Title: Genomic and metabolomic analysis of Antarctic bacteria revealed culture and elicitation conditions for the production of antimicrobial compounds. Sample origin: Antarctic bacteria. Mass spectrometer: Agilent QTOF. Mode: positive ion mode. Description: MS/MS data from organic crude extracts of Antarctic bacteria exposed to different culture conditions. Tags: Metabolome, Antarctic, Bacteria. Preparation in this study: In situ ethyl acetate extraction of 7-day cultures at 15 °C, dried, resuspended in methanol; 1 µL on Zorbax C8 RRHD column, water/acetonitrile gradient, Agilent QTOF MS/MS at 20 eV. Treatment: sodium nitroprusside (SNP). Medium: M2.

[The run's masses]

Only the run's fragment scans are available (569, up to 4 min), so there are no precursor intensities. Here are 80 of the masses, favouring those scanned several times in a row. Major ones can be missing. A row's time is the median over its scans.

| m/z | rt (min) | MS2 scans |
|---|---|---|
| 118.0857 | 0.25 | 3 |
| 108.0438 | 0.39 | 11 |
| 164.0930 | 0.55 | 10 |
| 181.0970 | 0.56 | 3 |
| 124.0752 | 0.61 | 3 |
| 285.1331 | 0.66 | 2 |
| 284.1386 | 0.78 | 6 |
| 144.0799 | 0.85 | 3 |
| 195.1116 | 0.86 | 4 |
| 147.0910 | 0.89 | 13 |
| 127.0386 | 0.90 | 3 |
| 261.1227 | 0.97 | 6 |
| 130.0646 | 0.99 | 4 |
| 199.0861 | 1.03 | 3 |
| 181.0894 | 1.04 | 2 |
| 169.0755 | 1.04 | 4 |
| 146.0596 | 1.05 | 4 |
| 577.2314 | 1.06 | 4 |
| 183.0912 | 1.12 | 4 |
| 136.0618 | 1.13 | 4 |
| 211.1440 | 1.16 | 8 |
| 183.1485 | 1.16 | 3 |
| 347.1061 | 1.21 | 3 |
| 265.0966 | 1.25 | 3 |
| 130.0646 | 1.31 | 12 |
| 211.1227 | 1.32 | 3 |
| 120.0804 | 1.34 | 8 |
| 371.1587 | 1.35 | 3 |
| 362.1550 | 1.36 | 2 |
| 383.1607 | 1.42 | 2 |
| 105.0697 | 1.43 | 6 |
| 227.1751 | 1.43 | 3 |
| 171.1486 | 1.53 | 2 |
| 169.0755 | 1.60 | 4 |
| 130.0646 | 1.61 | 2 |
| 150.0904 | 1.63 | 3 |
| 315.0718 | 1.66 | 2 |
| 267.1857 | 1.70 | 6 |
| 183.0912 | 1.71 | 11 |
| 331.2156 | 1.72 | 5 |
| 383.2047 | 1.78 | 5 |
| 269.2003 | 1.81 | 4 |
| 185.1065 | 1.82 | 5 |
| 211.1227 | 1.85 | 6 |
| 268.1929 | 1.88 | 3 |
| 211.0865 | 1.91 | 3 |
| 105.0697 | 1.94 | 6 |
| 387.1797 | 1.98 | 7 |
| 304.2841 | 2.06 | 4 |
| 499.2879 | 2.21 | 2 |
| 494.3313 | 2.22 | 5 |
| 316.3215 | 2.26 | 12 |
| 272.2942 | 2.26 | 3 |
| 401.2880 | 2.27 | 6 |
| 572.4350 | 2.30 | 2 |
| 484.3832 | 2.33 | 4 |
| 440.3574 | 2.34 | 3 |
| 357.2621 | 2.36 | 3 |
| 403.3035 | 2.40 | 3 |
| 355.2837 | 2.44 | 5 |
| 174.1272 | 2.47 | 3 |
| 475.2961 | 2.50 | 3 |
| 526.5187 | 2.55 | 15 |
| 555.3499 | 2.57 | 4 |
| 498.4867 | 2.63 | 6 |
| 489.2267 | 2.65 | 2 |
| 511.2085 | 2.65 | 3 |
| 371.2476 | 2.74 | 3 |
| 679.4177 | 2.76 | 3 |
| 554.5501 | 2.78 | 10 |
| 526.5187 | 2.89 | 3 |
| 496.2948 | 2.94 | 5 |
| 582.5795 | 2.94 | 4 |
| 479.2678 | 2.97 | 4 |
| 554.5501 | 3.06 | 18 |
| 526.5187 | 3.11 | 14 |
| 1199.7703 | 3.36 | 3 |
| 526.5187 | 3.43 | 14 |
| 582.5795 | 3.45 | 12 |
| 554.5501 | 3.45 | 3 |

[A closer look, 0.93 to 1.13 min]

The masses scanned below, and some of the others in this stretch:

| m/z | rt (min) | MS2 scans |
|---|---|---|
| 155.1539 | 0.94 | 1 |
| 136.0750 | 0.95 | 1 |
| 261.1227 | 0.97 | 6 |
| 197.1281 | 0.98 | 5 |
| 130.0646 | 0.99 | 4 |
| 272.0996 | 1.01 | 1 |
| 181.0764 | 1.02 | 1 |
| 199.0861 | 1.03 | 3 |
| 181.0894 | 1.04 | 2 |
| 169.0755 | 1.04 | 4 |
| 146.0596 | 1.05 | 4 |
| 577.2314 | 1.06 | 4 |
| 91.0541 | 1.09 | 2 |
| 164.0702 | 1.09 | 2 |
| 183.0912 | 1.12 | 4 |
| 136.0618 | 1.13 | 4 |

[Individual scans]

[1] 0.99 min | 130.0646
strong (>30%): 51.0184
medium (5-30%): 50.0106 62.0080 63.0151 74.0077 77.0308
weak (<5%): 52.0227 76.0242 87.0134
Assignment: Best ion formula, uncertain: C9H8N+. Some main peaks are unassigned, so the spectrum may be mixed.

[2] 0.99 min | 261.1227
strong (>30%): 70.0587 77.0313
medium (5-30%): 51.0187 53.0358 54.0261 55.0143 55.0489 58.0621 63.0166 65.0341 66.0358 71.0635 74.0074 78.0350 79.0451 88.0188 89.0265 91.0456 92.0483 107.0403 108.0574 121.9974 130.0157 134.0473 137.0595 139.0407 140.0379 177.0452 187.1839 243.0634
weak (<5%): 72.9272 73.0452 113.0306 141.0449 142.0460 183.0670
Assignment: Best ion formula, uncertain: C14H17N2O3+. A better scan would help confirm this. Some main peaks are unassigned, so the spectrum may be mixed.

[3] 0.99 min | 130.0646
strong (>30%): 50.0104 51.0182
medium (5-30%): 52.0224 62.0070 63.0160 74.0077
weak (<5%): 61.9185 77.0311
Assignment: Best ion formula, uncertain: C9H8N+. Some main peaks are unassigned, so the spectrum may be mixed.

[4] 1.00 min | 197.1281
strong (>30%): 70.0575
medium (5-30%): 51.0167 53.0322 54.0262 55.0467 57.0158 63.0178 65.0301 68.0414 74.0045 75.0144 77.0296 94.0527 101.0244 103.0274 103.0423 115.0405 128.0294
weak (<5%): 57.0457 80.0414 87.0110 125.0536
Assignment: Best ion formula, uncertain: C10H17N2O2+. A better scan would help confirm this. Some main peaks are unassigned, so the spectrum may be mixed.

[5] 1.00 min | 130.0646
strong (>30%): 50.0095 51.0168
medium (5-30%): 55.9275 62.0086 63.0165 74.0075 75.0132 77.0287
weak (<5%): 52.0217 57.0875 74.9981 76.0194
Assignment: Best ion formula, uncertain: C9H8N+. Some main peaks are unassigned, so the spectrum may be mixed.

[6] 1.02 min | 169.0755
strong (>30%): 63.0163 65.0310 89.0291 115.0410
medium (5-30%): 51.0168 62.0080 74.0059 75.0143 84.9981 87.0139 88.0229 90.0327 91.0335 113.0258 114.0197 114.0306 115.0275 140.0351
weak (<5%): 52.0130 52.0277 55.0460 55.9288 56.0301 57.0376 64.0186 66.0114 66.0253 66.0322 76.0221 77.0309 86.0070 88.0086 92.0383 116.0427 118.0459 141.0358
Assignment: Ion formula C11H9N2+; adduct and structure open. A better scan would help confirm this. Some main peaks are unassigned, so the spectrum may be mixed.

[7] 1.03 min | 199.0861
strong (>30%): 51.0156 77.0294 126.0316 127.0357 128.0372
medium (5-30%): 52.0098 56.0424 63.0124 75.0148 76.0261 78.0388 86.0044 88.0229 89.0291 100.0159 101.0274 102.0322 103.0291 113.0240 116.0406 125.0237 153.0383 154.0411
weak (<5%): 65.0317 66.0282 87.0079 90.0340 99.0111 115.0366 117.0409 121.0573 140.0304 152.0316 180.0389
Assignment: Ion formula C12H11N2O+; adduct and structure open. A better scan would help confirm this. Some main peaks are unassigned, so the spectrum may be mixed.

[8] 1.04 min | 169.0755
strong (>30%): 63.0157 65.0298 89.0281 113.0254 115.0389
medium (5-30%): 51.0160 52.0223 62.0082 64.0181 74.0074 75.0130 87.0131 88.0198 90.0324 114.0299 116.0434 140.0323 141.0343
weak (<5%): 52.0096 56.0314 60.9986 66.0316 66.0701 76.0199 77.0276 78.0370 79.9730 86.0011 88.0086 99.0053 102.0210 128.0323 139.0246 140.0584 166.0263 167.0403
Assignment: Ion formula C11H9N2+; adduct and structure open. A better scan would help confirm this. Some main peaks are unassigned, so the spectrum may be mixed.

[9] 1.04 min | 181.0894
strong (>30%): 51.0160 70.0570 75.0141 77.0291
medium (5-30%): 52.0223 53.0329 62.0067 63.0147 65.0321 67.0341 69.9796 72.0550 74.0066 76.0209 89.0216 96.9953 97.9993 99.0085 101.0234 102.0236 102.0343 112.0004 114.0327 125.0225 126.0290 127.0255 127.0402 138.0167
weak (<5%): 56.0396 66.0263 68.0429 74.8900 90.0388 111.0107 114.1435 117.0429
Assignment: Low-mass fragments fit 102.0343 C7H4N+.

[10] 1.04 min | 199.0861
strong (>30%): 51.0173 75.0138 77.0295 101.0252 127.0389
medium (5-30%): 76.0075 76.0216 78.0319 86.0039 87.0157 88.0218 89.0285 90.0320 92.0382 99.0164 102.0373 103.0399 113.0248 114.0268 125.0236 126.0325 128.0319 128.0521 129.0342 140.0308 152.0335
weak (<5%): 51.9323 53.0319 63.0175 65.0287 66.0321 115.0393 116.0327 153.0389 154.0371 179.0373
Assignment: Ion formula C12H11N2O+; adduct and structure open. A better scan would help confirm this. Some main peaks are unassigned, so the spectrum may be mixed.

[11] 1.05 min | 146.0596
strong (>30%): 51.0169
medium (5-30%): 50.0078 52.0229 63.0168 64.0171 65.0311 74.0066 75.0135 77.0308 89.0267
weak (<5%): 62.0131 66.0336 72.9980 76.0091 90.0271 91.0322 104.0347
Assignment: Ion formula C9H8NO+; adduct and structure open. Some main peaks are unassigned, so the spectrum may be mixed.

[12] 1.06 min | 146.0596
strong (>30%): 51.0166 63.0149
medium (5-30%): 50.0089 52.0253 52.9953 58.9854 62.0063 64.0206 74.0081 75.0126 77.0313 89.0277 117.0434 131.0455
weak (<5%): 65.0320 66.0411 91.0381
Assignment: Ion formula C9H8NO+; adduct and structure open. Some main peaks are unassigned, so the spectrum may be mixed.

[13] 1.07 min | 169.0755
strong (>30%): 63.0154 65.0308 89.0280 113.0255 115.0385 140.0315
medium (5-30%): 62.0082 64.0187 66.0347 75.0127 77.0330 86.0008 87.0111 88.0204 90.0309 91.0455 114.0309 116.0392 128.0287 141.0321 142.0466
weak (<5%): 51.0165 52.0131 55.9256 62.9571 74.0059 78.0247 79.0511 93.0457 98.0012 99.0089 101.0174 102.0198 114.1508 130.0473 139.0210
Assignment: Ion formula C11H9N2+; adduct and structure open. A better scan would help confirm this. Some main peaks are unassigned, so the spectrum may be mixed.

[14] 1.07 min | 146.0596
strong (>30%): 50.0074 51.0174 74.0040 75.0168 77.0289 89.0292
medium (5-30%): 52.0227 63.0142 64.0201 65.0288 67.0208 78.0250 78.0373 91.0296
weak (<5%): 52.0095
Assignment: Ion formula C9H8NO+; adduct and structure open. Some main peaks are unassigned, so the spectrum may be mixed.

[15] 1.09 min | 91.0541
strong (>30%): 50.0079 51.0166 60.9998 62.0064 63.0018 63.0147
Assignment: Best ion formula, uncertain: C7H7+. A better scan would help confirm this. Some main peaks are unassigned, so the spectrum may be mixed.

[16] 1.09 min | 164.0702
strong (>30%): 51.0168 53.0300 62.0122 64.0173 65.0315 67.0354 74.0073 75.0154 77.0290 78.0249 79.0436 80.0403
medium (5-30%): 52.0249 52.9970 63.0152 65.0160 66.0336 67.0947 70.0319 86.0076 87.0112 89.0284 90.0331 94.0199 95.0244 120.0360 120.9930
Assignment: Best ion formula, uncertain: C9H10NO2+. A better scan would help confirm this. Some main peaks are unassigned, so the spectrum may be mixed.

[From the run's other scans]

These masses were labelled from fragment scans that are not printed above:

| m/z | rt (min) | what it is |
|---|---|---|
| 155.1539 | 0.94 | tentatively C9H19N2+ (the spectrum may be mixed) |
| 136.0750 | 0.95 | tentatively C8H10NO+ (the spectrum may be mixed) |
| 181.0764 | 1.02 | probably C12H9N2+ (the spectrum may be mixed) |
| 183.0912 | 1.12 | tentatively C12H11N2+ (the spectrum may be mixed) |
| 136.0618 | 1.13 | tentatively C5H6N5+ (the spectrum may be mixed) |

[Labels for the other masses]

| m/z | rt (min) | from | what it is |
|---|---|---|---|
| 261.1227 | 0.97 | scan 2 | tentatively C14H17N2O3+ (the spectrum may be mixed) |
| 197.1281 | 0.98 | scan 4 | tentatively C10H17N2O2+ (the spectrum may be mixed) |
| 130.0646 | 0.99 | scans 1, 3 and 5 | tentatively C9H8N+ (the spectrum may be mixed) |
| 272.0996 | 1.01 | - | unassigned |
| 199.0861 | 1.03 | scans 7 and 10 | probably C12H11N2O+ (the spectrum may be mixed) |
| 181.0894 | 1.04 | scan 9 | unassigned |
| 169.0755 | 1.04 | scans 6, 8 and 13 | probably C11H9N2+ (the spectrum may be mixed) |
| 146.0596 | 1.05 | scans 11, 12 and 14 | probably C9H8NO+ (the spectrum may be mixed) |
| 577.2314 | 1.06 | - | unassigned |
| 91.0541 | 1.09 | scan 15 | tentatively C7H7+ (the spectrum may be mixed) |
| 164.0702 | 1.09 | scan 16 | tentatively C9H10NO2+ (the spectrum may be mixed) |